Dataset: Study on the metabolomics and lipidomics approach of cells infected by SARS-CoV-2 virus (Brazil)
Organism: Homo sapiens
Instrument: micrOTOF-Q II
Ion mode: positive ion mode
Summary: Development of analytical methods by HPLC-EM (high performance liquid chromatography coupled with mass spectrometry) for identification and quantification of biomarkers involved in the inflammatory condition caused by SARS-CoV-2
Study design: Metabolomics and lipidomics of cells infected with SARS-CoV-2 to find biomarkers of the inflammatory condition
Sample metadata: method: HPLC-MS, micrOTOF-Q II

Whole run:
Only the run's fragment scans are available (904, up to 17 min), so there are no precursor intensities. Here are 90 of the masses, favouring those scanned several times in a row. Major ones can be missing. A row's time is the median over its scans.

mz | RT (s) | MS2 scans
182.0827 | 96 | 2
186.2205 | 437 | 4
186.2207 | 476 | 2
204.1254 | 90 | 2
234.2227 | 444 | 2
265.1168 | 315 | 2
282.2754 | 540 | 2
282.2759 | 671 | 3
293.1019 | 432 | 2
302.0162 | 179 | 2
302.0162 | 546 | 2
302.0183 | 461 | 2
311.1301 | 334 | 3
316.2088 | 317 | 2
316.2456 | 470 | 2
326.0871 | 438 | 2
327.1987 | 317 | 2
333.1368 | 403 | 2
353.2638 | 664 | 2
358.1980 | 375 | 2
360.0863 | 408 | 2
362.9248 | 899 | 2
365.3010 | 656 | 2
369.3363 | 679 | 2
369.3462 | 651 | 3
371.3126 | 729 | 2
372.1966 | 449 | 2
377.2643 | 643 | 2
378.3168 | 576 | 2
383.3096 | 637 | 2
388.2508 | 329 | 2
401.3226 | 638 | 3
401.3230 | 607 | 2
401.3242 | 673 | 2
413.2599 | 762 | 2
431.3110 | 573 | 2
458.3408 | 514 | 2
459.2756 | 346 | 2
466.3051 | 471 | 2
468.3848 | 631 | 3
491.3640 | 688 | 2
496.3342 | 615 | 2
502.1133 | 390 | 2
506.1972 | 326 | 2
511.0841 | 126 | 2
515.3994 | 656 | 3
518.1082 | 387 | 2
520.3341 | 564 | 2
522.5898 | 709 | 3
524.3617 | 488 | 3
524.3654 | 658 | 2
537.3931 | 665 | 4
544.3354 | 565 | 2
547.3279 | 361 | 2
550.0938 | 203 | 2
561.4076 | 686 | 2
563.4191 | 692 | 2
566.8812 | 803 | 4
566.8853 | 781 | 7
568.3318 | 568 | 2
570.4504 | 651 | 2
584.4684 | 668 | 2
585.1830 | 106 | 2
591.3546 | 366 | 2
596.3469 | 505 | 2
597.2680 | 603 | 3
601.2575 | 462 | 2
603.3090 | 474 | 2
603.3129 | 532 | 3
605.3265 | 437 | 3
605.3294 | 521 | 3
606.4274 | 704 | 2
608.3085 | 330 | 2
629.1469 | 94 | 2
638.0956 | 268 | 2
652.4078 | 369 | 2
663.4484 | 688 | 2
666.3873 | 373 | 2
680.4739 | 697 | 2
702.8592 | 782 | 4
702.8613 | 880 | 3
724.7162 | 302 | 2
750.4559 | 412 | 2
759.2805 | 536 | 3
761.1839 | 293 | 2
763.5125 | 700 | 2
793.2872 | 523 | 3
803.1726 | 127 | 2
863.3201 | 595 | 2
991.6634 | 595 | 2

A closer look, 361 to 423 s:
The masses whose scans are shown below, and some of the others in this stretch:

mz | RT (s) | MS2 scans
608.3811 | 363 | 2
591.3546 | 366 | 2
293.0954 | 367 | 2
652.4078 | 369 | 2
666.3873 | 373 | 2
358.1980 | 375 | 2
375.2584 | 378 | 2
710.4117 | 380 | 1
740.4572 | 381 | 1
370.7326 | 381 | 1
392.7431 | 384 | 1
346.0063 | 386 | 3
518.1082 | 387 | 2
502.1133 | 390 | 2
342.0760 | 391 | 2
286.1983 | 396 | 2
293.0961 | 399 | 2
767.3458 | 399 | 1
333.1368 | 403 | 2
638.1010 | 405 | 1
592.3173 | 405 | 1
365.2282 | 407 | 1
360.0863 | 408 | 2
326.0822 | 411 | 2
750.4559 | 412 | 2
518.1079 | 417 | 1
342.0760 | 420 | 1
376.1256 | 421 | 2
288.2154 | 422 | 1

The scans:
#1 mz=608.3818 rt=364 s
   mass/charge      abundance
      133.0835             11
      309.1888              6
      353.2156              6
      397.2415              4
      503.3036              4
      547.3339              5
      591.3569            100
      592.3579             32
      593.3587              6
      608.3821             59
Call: [M+NH4]+ of C26H54O14, probably HO-PEG13-OH, OCCOCCOCCOCCOCCOCCOCCOCCOCCOCCOCCOCCOCCO. (p = 0.75).
Structure candidates for C26H54O14 [M+NH4]+, most likely first:
- HO-PEG13-OH, OCCOCCOCCOCCOCCOCCOCCOCCOCCOCCOCCOCCOCCO 0.75
- something else 0.25
Peaks:
- 309.1888 C14H29O7+ (piece *CCOCCOCCOCCOCCOCCOCCO)
- 503.3036 C22H47O12+ (piece *OCCOCCOCCOCCOCCOCCOCCOCCOCCOCCOCCO)
- 547.3339 C24H51O13+ (piece *OCCOCCOCCOCCOCCOCCOCCOCCOCCOCCOCCOCCO)
- 591.3569 C26H55O14+
- 608.3821 C26H58NO14+ precursor

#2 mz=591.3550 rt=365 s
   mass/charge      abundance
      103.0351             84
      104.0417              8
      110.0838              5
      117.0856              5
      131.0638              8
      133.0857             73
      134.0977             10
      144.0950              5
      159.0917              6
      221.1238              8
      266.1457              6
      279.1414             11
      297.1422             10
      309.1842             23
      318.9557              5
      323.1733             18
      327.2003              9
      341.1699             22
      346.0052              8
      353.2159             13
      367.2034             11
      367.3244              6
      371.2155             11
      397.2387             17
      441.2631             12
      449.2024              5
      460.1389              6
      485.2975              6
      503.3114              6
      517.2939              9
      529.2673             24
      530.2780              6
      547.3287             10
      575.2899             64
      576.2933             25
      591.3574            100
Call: Elutes with scan 1, and the two masses fit one molecule, C26H54O14, as [M+NH4]+ there and [M+H]+ here. So this ion is probably C26H55O14+.

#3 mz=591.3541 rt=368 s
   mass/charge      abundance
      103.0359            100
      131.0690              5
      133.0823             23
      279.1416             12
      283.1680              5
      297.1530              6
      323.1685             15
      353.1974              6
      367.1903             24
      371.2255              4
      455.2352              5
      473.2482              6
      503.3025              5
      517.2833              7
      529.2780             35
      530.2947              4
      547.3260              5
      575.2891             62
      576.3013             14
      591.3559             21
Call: Appears at about the same time as scan 1, and the two masses fit one molecule, C26H54O14, as [M+NH4]+ there and [M+H]+ here. That would make the ion C26H55O14+.

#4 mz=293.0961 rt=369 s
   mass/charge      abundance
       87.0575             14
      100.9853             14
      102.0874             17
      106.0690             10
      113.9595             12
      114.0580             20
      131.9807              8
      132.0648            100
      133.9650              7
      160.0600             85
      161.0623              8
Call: [M+H]+ of C10H16N2O8, probably EDTA, O=C(O)CN(CCN(CC(=O)O)CC(=O)O)CC(=O)O. (p = 0.89). Likely class: Carboxylic acids and derivatives.
Structure candidates for C10H16N2O8 [M+H]+, most likely first:
- EDTA, O=C(O)CN(CCN(CC(=O)O)CC(=O)O)CC(=O)O 0.89
- something else 0.11
Peaks:
- 100.9853 C3HO4+
- 132.0648 C5H10NO3+
- 160.0600 C6H10NO4+ (piece *CCN(CC(=O)O)CC(=O)O)

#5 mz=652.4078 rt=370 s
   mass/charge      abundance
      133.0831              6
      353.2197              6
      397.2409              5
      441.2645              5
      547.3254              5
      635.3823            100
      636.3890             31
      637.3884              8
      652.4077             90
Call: Ion formula probably C28H62NO15+. Another ion of the same compound would help confirm this. (p = 0.67).
Peaks:
- 547.3254 C24H51O13+
- 635.3823 C28H59O15+
- 652.4077 C28H62NO15+ precursor

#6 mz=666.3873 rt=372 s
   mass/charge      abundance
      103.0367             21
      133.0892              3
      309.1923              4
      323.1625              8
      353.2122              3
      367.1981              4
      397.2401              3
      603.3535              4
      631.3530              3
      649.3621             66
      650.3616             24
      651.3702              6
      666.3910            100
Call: Ion formula probably C28H60NO16+. (p = 0.53).
Peaks:
- 323.1625 C21H23O3+
- 397.2401 C18H37O9+
- 603.3535 C27H55O14+
- 631.3530 C28H55O15+
- 649.3621 C28H57O16+
- 666.3910 C28H60NO16+ precursor

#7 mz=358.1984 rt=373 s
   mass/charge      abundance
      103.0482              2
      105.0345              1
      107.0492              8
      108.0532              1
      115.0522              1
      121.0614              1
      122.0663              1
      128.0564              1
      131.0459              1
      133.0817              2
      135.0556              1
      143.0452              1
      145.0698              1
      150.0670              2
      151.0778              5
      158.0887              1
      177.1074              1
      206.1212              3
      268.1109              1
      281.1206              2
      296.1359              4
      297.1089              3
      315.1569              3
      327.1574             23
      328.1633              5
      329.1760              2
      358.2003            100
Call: Ion formula probably C21H28NO4+. (p = 0.87).
Peaks:
- 107.0492 C7H7O+
- 315.1569 C19H23O4+
- 327.1574 C20H23O4+
- 358.2003 C21H28NO4+ precursor

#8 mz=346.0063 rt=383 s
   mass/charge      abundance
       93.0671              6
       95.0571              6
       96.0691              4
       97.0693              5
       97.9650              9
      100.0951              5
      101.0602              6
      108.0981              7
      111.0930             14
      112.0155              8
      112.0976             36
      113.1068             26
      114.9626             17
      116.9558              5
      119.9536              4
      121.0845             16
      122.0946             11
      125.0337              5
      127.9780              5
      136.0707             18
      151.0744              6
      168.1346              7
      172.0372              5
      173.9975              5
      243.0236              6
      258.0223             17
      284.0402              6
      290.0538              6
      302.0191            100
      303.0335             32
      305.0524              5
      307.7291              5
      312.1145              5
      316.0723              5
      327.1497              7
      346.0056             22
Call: Mass differences fit CO2 to 302.0191. By mass alone: 121.0845 C5H13O3+, 113.1068 C6H13N2+, 101.0602 C5H9O2+. No confident formula. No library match.

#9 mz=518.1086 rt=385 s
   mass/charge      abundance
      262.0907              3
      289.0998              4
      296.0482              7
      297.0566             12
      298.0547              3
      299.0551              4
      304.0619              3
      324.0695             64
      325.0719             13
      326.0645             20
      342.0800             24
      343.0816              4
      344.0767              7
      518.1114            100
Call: Tentatively 1-hydroxymidazolam beta-glucuronide, O=C(O)C1OC(OCc2ncc3n2-c2ccc(Cl)cc2C(c2ccccc2F)=NC3)C(O)C(O)C1O or a related isomer (C24H21ClFN3O7, [M+H]+). (p = 0.65). Likely class: Benzodiazepines.
Peaks:
- 262.0907 C10H16NO7+
- 324.0695 C18H12ClFN3+
- 342.0800 C18H14ClFN3O+
- 518.1114 C24H22ClFN3O7+ precursor

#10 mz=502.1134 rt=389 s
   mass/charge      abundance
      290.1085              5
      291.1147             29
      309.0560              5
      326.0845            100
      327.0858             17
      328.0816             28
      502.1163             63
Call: Tentatively Cc1n2c(c[n+]1C1OC(C(=O)[O-])C(O)C(O)C1O)CN=C(c1ccccc1F)c1cc(Cl)ccc1-2 (C24H21ClFN3O6, [M+H]+). (p = 0.68). Likely class: Benzodiazepines.
Structure candidates for C24H21ClFN3O6 [M+H]+, most likely first:
- Cc1n2c(c[n+]1C1OC(C(=O)[O-])C(O)C(O)C1O)CN=C(c1ccccc1F)c1cc(Cl)ccc1-2 0.68
- something else 0.32
Peaks:
- 326.0845 C18H14ClFN3+
- 502.1163 C24H22ClFN3O6+ precursor

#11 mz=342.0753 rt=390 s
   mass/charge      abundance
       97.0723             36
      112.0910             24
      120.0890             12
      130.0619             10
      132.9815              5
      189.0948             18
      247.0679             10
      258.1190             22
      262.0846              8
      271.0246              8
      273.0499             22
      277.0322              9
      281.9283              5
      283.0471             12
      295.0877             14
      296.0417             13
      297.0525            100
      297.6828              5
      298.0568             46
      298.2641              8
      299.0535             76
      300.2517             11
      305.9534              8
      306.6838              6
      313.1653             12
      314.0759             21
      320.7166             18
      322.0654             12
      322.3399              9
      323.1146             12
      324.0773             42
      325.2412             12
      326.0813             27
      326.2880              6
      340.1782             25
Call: Ion formula probably C18H14ClFN3O+. This scan alone may not settle the call. Some main peaks are unassigned, so the spectrum may be mixed.

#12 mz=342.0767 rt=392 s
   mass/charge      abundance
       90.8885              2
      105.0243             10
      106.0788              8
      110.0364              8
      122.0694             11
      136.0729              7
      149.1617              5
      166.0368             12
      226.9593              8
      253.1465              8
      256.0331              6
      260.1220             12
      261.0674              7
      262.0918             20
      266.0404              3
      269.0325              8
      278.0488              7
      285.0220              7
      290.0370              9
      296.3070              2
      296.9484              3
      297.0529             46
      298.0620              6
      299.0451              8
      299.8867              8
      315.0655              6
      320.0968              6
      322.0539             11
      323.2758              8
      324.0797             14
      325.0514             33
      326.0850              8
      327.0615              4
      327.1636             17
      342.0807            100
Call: Ion formula probably C18H14ClFN3O+. This scan alone may not settle the call.

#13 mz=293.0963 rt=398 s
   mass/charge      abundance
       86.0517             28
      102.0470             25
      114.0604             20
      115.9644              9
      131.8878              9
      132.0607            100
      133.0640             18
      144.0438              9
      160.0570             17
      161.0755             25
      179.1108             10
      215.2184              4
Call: Ion formula C10H17N2O8+; adduct and structure open. Some main peaks are unassigned, so the spectrum may be mixed.

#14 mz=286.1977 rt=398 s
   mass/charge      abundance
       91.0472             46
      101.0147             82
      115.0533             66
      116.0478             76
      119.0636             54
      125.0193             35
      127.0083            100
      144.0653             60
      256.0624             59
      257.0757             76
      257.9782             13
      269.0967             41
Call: No confident formula. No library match.

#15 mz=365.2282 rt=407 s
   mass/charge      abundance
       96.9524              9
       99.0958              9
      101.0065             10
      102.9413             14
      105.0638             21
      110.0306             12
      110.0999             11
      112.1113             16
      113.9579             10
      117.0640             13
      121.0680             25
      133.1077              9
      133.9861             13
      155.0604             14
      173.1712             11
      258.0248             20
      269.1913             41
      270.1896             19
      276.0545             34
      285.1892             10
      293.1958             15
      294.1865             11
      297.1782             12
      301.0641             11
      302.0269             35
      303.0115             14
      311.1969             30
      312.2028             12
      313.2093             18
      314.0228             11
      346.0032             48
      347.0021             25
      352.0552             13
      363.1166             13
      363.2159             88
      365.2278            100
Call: Ion formula probably C21H33O5+. This spectrum alone may not be enough to confirm it. Some main peaks are unassigned, so the spectrum may be mixed.

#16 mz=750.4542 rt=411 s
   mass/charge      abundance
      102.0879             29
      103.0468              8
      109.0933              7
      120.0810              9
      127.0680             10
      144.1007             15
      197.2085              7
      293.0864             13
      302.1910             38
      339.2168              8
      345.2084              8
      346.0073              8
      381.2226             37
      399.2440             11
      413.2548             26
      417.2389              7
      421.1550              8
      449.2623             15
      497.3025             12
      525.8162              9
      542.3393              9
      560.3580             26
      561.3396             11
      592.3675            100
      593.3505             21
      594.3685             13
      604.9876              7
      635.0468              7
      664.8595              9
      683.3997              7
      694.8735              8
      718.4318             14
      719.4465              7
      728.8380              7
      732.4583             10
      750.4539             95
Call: Mass differences fit CH4O to 718.4318. By mass alone: 120.0810 C8H10N+. No confident formula. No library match.

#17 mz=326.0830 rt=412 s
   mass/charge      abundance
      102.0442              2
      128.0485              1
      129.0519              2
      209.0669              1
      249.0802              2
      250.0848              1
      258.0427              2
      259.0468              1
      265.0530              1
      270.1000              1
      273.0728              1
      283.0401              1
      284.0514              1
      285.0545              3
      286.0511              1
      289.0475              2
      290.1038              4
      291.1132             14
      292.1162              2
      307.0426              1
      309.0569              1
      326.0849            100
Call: Tentatively Midazolam, Cc1ncc2n1-c1ccc(Cl)cc1C(c1ccccc1F)=NC2 (C18H13ClFN3, [M+H]+). (p = 0.62). Likely class: Benzodiazepines.
Structure candidates for C18H13ClFN3 [M+H]+, most likely first:
- Midazolam, Cc1ncc2n1-c1ccc(Cl)cc1C(c1ccccc1F)=NC2 0.62
- Cc1cc2n(n1)-c1ccc(Cl)cc1C(c1ccccc1F)=NC2 (in silico) 0.04
- something else 0.34
Peaks:
- 128.0485 C9H6N+
- 249.0802 C16H10FN2+
- 265.0530 C16H10ClN2+
- 283.0401 C16H9ClFN2+
- 286.0511 C15H10ClFN3+
- 291.1132 C18H14FN3+•
- 309.0569 C18H11ClFN2+
- 326.0849 C18H14ClFN3+ precursor

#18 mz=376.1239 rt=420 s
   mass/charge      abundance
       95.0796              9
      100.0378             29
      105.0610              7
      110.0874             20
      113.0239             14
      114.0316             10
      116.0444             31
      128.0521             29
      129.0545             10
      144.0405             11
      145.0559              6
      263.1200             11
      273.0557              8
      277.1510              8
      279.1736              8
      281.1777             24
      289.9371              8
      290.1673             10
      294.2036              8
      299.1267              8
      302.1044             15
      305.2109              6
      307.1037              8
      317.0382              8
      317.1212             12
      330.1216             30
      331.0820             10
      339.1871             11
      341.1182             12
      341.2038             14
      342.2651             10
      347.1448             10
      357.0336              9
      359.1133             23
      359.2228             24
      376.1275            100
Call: Mass differences fit CH2O2 to 330.1216. By mass alone: 113.0239 C5H5O3+. No confident formula. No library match.

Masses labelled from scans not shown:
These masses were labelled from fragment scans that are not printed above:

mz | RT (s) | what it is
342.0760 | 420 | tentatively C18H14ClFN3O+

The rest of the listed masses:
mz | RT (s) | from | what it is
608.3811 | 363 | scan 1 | likely HO-PEG13-OH, C26H54O14 [M+NH4]+, usually a lab contaminant
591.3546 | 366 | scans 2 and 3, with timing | probably [M+H]+ of the molecule that gives 608.3811 (likely HO-PEG13-OH), usually a lab contaminant
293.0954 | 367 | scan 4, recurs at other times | likely EDTA, C10H16N2O8 [M+H]+, usually a lab contaminant (perhaps background, or a peak's tail)
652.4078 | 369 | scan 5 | tentatively C28H62NO15+
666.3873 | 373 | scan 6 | tentatively C28H60NO16+
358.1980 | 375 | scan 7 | tentatively C21H28NO4+
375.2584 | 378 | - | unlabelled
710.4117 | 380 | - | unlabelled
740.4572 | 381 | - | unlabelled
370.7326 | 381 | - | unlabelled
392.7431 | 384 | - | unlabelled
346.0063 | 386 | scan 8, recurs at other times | unlabelled (perhaps background, or a peak's tail)
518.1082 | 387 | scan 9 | tentatively 1-hydroxymidazolam beta-glucuronide or an isomer, C24H21ClFN3O7 [M+H]+
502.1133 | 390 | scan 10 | tentatively Cc1n2c(c[n+]1C1OC(C(=O)[O-])C(O)C(O)C1O)CN=C(c1ccccc1F)c1cc(Cl)ccc1-2, C24H21ClFN3O6 [M+H]+
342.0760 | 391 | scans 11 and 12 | tentatively C18H14ClFN3O+ (the spectrum may be mixed)
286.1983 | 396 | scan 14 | unlabelled
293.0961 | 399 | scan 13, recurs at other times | probably C10H17N2O8+ (the spectrum may be mixed) (perhaps background, or a peak's tail)
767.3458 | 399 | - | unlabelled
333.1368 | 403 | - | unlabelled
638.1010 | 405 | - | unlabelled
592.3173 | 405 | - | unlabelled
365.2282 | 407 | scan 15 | tentatively C21H33O5+ (the spectrum may be mixed)
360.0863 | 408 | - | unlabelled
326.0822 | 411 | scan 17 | tentatively Midazolam, C18H13ClFN3 [M+H]+
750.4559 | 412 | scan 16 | unlabelled
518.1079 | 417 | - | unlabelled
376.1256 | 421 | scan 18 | unlabelled
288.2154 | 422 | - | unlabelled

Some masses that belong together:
- At 363 s, 2 masses probably come from one molecule, likely HO-PEG13-OH (C26H54O14), usually a lab contaminant: 608.3811 [M+NH4]+ and 591.3546 [M+H]+.